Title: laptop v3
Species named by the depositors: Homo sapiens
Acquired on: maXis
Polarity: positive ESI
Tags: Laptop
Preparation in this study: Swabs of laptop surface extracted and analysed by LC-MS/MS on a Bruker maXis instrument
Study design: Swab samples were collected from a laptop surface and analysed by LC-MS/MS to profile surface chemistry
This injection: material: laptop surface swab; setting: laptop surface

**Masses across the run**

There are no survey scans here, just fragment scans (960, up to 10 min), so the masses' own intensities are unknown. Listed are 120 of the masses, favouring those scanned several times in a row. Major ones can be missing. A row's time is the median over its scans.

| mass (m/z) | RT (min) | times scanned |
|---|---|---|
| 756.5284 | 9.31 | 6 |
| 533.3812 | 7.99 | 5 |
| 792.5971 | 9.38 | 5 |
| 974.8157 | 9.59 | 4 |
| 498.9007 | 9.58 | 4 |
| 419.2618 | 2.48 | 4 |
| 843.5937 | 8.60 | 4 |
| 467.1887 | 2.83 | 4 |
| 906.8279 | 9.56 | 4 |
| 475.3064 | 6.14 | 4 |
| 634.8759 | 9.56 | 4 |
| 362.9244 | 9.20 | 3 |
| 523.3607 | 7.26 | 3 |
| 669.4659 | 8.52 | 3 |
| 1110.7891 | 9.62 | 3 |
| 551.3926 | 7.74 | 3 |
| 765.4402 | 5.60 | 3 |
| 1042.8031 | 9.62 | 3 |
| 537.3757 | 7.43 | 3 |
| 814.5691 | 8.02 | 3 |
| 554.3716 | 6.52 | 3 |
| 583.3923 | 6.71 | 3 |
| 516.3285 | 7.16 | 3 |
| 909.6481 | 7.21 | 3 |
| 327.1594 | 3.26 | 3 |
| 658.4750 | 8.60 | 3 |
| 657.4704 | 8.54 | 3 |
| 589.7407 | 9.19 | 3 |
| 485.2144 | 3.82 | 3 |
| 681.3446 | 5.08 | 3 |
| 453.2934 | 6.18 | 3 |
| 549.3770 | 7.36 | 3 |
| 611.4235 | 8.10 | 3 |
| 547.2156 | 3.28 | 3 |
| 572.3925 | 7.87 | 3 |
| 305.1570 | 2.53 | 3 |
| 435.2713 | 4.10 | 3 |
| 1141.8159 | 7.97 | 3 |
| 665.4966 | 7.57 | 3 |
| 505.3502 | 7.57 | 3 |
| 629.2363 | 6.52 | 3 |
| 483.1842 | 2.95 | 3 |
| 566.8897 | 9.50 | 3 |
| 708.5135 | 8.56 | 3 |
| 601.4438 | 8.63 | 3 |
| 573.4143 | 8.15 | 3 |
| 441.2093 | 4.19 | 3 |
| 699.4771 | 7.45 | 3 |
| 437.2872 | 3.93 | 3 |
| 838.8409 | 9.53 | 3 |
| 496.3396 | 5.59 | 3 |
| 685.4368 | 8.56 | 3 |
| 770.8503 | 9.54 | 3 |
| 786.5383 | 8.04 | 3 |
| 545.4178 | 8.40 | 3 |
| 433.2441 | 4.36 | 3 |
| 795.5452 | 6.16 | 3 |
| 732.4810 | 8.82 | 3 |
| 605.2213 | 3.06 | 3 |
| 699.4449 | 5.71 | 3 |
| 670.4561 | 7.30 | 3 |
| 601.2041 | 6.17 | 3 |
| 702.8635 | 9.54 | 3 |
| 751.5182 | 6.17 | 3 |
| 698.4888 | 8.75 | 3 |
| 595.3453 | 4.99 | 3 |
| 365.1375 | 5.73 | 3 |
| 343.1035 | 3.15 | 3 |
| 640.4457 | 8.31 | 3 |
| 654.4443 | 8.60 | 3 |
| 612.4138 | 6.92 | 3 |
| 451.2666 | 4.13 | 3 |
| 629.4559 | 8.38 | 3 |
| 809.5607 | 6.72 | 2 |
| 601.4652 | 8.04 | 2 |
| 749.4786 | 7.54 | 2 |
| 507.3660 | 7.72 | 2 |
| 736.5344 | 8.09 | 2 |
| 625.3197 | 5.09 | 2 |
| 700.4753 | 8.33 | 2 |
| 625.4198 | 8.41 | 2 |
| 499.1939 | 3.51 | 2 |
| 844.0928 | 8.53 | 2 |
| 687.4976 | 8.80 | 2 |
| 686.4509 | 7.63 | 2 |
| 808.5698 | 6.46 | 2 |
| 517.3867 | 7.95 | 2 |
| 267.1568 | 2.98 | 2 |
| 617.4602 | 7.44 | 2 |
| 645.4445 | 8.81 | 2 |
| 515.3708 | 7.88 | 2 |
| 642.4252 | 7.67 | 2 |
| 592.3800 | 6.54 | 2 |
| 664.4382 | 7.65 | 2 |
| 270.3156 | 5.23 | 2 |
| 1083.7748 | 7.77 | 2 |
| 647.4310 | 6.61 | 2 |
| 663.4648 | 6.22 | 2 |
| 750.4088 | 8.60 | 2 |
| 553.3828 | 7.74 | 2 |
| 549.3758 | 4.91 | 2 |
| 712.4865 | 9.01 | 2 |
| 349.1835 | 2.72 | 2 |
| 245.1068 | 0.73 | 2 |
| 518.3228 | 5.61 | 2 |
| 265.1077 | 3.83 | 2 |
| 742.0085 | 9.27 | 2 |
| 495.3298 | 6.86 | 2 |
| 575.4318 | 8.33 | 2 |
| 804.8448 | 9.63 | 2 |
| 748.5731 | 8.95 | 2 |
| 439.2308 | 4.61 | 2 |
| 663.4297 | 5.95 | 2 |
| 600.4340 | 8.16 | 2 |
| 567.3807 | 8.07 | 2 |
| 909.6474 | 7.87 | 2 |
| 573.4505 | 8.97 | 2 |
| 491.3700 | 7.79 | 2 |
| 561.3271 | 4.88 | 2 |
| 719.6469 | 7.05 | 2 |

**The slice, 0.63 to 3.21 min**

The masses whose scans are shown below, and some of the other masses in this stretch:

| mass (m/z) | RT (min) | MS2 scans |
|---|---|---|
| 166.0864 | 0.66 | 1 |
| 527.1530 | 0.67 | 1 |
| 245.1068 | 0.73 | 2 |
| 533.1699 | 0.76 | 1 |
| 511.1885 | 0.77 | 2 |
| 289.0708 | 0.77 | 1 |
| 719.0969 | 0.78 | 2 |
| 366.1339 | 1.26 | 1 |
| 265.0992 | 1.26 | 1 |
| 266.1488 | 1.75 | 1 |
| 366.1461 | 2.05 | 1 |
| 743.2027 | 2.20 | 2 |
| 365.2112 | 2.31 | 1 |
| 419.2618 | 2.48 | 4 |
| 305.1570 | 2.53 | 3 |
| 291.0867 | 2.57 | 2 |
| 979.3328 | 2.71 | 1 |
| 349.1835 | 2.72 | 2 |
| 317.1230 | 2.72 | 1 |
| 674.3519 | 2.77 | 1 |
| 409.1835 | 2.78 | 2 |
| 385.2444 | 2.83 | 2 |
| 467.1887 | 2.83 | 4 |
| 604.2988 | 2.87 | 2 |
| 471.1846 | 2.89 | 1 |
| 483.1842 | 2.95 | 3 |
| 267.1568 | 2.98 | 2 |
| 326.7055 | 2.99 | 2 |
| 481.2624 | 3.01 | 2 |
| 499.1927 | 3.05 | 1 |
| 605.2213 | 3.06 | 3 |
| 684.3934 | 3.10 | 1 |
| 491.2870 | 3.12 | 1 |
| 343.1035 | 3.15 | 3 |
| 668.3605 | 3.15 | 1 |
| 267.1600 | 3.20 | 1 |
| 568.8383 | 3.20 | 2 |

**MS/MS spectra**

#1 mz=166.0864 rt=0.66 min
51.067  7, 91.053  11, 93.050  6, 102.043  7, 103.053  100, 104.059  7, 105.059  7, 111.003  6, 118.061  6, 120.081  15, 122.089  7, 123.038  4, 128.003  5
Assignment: C9H12NO2+; most likely C9H11NO2 as [M+H]+. No structure assigned. A better scan would help confirm this. Confidence 0.73.
Peak assignments: 91.053 = C7H7+ loss of C2H5NO2 | 103.053 = C8H7+ loss of CH5NO2 | 120.081 = C8H10N+ loss of CH2O2
Possible structures for C9H11NO2 [M+H]+ (probability): Phenylalanine, NC(Cc1ccccc1)C(=O)O (0.19) | none of these (0.81)

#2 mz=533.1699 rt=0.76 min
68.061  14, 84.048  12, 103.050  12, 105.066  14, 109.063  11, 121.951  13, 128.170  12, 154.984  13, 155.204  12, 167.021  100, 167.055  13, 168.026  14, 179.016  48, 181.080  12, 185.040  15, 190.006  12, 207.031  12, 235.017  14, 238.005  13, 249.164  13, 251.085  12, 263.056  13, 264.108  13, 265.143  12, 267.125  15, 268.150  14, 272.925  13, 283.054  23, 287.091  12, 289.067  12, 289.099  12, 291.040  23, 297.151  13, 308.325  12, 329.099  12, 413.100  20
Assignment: By mass alone: 105.066 C3H9N2O2+, 103.050 C3H7N2O2+.

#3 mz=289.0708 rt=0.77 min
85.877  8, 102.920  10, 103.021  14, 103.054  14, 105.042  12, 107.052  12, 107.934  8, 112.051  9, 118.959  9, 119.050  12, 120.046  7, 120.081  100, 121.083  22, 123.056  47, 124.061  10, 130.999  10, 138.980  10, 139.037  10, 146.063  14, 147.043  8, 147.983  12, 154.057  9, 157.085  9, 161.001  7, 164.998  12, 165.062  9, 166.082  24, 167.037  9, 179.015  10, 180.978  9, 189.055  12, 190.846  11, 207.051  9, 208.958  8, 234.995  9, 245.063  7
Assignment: By mass alone: 103.054 C8H7+.

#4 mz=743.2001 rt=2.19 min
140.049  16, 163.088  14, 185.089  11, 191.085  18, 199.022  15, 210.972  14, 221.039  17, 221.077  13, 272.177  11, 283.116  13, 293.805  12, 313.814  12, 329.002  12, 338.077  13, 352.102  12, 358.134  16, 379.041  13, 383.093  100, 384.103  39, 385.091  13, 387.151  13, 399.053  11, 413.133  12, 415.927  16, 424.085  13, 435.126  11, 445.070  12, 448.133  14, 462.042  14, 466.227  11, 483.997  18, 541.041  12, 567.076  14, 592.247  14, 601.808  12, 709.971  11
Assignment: Ion formula probably C30H40NaO20+. Confidence 0.79.
Peak assignments: 191.085 = C15H11+ | 199.022 = C6H8NaO6+ | 221.077 = C10H14NaO4+ | 272.177 = C18H24O2+• | 352.102 = C13H20O11+• | 387.151 = C14H27O12+ | 462.042 = C18H15NaO13+• | 541.041 = C19H18NaO17+

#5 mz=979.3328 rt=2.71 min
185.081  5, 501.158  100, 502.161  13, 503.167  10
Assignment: Ion formula probably C40H60NaO26+. A better scan would help confirm this. Confidence 0.85.
Peak assignments: 185.081 = C9H13O4+

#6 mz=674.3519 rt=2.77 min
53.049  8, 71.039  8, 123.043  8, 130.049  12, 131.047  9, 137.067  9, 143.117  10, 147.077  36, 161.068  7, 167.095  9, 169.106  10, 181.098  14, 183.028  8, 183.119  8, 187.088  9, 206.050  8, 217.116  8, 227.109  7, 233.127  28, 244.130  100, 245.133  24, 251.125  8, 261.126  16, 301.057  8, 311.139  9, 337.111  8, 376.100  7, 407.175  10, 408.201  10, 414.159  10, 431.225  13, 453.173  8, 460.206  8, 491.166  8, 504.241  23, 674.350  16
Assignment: Ion formula probably C32H48N7O9+. A better scan would help confirm this. Confidence 0.71.
Peak assignments: 130.049 = C5H8NO3+ | 143.117 = C7H15N2O+ | 147.077 = C5H11N2O3+ | 161.068 = C4H9N4O3+ | 187.088 = C11H11N2O+ | 261.126 = C19H17O+ | 311.139 = C18H19N2O3+ | 376.100 = C14H14N7O6+ | 407.175 = C15H27N4O9+ | 453.173 = C18H25N6O8+ | 674.350 = C32H48N7O9+ precursor
Possible structures for C32H47N7O9 [M+H]+ (probability): CC(N)C(=O)NC(C(=O)N1CCCC1C(=O)NC(Cc1ccc(O)cc1)C(=O)N1CCCC1C(=O)NC(CCC(N)=O)C(=O)O)C(C)C (0.13) | none of these (0.87)

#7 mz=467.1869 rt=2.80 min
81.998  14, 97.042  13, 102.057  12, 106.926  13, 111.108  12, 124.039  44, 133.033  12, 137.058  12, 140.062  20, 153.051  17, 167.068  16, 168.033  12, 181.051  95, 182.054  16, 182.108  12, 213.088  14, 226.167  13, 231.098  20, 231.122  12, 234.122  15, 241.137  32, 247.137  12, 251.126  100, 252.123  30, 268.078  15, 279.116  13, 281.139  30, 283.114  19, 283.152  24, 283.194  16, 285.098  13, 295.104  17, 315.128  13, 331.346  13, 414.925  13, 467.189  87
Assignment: Ion formula probably C21H32NaO10+. This ion alone may not settle the call.

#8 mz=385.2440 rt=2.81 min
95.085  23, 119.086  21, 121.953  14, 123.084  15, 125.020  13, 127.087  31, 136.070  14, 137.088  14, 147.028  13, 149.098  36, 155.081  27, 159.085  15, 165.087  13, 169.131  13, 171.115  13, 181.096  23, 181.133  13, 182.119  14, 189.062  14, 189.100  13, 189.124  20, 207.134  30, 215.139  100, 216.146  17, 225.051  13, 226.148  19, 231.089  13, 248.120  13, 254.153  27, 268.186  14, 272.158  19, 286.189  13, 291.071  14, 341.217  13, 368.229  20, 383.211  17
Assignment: Ion formula probably C18H33N4O5+. Confidence 0.56.
Peak assignments: 95.085 = C7H11+ | 119.086 = C9H11+ | 127.087 = C6H11N2O+ | 147.028 = C5H7O5+ | 155.081 = C7H11N2O2+ | 165.087 = C5H13N2O4+ | 181.133 = C10H17N2O+ | 189.062 = C5H9N4O4+ loss of C13H24O | 189.124 = C8H17N2O3+ loss of C10H16N2O2 | 207.134 = C8H19N2O4+ loss of C10H14N2O | 215.139 = C10H19N2O3+ loss of C8H14N2O2 | 254.153 = C17H20NO+ | 268.186 = C10H26N3O5+ loss of C8H7N | 341.217 = C16H29N4O4+ loss of C2H4O

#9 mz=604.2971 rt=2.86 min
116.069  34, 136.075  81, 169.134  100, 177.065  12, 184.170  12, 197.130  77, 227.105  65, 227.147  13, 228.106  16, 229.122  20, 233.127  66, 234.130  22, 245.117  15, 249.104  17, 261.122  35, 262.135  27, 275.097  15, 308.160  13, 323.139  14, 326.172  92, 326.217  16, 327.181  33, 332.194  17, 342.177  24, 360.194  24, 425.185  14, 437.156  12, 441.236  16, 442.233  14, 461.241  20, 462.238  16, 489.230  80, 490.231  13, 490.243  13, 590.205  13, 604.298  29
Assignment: [M+H]+ of C29H41N5O9; probably beta-casochemotide-1, CC(C)C(NC(=O)C1CCCN1C(=O)C(N)Cc1ccc(O)cc1)C(=O)NC(CCC(=O)O)C(=O)N1CCCC1C(=O)O or a near isomer. Confidence 0.74. Likely class: Polypeptides.
Peak assignments: 136.075 = C8H10NO+ | 169.134 = C9H17N2O+ | 184.170 = C11H22NO+ | 227.105 = C13H13N3O+• | 229.122 = C15H17O2+ | 233.127 = C13H17N2O2+ | 245.117 = C15H17O3+ | 261.122 = C14H17N2O3+ | 275.097 = C9H15N4O6+ | 308.160 = C15H22N3O4+ | 323.139 = C19H19N2O3+ | 326.172 = C15H24N3O5+ | 425.185 = C27H25N2O3+ | 437.156 = C20H25N2O9+ loss of C9H17N3 | 442.233 = C24H32N3O5+ loss of C5H10N2O4 | 462.238 = C27H32N3O4+ | 604.298 = C29H42N5O9+ precursor

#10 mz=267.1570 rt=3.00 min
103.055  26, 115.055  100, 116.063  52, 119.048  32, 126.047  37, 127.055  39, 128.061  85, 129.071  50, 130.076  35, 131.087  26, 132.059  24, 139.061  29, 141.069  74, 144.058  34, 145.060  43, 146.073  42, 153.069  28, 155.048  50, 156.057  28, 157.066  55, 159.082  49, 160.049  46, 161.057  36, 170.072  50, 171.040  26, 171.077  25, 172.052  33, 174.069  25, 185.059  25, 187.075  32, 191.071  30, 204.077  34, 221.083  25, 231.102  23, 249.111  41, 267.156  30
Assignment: Ion formula probably C13H24NaO4+. A better scan would help confirm this. Some main peaks are unassigned, so the spectrum may be mixed.

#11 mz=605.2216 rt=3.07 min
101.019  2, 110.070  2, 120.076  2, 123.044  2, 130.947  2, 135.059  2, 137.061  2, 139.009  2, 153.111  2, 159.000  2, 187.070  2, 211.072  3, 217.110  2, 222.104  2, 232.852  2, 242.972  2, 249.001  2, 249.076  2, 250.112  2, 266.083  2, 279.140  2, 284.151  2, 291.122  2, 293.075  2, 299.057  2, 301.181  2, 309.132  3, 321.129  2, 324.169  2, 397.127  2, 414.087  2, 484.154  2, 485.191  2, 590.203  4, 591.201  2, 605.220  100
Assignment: Ion formula probably C28H38NaO13+. A better scan would help confirm this.

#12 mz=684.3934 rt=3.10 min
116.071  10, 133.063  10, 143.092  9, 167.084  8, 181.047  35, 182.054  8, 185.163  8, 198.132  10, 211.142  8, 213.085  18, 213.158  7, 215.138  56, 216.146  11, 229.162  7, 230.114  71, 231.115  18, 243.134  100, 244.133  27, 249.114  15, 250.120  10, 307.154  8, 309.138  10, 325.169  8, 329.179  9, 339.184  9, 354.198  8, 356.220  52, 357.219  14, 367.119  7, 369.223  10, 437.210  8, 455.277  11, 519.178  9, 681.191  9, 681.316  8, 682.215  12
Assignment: C31H54N7O10+; most likely C31H53N7O10 as [M+H]+. No structure assigned. A better scan would help confirm this. Confidence 0.85.
Peak assignments: 116.071 = C5H10NO2+ | 215.138 = C10H19N2O3+ | 216.146 = C8H18N5O2+ | 244.133 = C15H18NO2+ | 249.114 = C15H13N4+ | 309.138 = C22H17N2+ | 325.169 = C23H21N2+ | 339.184 = C24H23N2+ | 357.219 = C21H29N2O3+ | 437.210 = C18H33N2O10+

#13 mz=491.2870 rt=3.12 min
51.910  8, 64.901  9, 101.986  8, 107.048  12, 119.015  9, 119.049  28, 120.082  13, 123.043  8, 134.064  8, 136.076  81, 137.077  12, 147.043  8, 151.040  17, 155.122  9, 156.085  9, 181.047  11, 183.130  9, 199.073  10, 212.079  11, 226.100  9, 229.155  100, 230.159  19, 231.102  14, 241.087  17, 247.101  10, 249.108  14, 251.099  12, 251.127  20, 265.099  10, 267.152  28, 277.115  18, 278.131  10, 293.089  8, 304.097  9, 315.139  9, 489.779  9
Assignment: Ion formula probably C25H39N4O6+. Confidence 0.57.
Peak assignments: 107.048 = C5H5N3+• | 119.049 = C8H7O+ | 136.076 = C8H10NO+ | 151.040 = C8H7O3+ | 181.047 = C7H7N3O3+• | 212.079 = C9H12N2O4+• | 229.155 = C11H21N2O3+ | 231.102 = C14H15O3+ | 241.087 = C15H13O3+ | 249.108 = C9H17N2O6+ | 251.099 = C7H15N4O6+ | 251.127 = C14H19O4+ | 265.099 = C21H13+ | 277.115 = C9H17N4O6+ | 293.089 = C12H13N4O5+ loss of C13H26O | 315.139 = C22H19O2+
Possible structures for C25H38N4O6 [M+H]+ (probability): tyrosyl-l-valyl-l-prolyl-l-leucine, CC(C)CC(NC(=O)C1CCCN1C(=O)C(NC(=O)C(N)Cc1ccc(O)cc1)C(C)C)C(=O)O (0.29) | none of these (0.71)

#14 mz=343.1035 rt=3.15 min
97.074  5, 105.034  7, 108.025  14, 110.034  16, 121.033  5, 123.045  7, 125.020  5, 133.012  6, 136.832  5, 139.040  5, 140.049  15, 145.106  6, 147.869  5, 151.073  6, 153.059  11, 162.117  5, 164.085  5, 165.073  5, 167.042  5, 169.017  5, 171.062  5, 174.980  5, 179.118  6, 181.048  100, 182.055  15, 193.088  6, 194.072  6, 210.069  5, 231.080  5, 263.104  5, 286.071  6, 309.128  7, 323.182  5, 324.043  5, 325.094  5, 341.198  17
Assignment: Ion formula probably C15H19O9+. A better scan would help confirm this.

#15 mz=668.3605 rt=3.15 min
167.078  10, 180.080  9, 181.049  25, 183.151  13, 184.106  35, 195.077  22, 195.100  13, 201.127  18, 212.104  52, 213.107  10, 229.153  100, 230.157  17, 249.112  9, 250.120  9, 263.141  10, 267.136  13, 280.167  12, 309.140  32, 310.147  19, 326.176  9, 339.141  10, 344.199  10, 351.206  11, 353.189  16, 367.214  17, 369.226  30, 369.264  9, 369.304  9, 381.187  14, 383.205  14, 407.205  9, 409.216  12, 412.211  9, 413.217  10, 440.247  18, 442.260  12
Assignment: C30H50N7O10+; most likely C30H49N7O10 as [M+H]+. No structure assigned. Confidence 0.85. Likely class: Peptidomimetics. A better scan would help confirm this.
Peak assignments: 180.080 = C13H10N+ | 181.049 = C9H9O4+ | 184.106 = C6H12N6O+• | 195.077 = C9H11N2O3+ | 195.100 = C7H11N6O+ | 201.127 = C14H17O+ | 267.136 = C14H15N6+ | 310.147 = C8H20N7O6+ | 351.206 = C22H27N2O2+ | 409.216 = C17H33N2O9+ | 412.211 = C24H30NO5+

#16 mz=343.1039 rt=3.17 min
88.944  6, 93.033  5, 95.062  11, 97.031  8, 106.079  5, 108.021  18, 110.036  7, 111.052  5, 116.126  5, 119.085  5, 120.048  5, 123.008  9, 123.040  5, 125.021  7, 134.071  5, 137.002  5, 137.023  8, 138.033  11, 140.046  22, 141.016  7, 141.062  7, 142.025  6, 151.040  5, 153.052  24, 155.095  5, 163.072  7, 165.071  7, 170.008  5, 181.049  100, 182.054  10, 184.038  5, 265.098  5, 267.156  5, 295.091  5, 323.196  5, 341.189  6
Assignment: C15H19O9+; most likely C15H20O10 as [M+H-H2O]+. No structure assigned. A better scan would help confirm this. Confidence 0.75.
Peak assignments: 93.033 = C6H5O+ | 108.021 = C6H4O2+• | 119.085 = C9H11+ | 137.023 = C7H5O3+ | 140.046 = C7H8O3+• | 181.049 = C9H9O4+ loss of C6H10O5
Possible structures (probability): COc1cc(C(=O)OCC2OC(O)C(O)C(O)C2O)cc(OC)c1O as [M+H-H2O]+ (0.34) | Benzoic acid + 1O, 2MeO, O-Hex, COc1cc(C(=O)OC2OC(CO)C(O)C(O)C2O)cc(OC)c1O as [M+H-H2O]+ (0.05) | COc1cc(C(=O)OCC(O)C(O)C(O)C(O)C=O)cc(OC)c1O as [M+H-H2O]+ (in silico) (0.04) | COc1cc2cc(OC)c1OC1OC(COC2=O)C(O)C(O)C1O as [M+H]+ (0.03) | none of these (0.54)

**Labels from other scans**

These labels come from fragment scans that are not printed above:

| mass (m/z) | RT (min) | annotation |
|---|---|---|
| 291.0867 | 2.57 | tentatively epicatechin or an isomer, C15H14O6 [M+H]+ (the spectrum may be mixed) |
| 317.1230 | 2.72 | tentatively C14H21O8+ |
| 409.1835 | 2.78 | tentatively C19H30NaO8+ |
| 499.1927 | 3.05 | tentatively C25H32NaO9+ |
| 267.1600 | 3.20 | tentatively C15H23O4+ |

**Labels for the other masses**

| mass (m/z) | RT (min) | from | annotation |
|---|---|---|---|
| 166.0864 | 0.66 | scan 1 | probably C9H11NO2 [M+H]+ |
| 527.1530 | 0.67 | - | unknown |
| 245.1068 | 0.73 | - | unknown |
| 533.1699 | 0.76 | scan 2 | unknown |
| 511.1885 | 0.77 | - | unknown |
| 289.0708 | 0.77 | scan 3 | unknown |
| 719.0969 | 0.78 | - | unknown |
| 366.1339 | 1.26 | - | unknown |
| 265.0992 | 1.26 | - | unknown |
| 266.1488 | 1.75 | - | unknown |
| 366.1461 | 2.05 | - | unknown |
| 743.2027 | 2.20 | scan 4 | tentatively C30H40NaO20+ |
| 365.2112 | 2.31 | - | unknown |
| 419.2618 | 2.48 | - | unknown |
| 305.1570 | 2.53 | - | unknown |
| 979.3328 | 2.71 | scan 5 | tentatively C40H60NaO26+ |
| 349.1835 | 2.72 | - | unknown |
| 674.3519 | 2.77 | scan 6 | tentatively C32H48N7O9+ |
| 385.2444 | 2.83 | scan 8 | tentatively C18H33N4O5+ |
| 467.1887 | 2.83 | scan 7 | tentatively C21H32NaO10+ |
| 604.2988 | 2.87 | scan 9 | likely beta-casochemotide-1 or an isomer, C29H41N5O9 [M+H]+ |
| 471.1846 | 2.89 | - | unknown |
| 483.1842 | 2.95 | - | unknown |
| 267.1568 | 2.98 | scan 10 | tentatively C13H24NaO4+ (the spectrum may be mixed) |
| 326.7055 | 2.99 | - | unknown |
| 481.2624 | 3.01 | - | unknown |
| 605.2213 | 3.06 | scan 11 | tentatively C28H38NaO13+ |
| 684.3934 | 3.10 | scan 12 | probably C31H53N7O10 [M+H]+ |
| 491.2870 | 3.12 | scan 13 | tentatively C25H39N4O6+ |
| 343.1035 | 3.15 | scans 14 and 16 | probably C15H20O10 [M+H-H2O]+ |
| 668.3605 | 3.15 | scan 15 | probably C30H49N7O10 [M+H]+ |
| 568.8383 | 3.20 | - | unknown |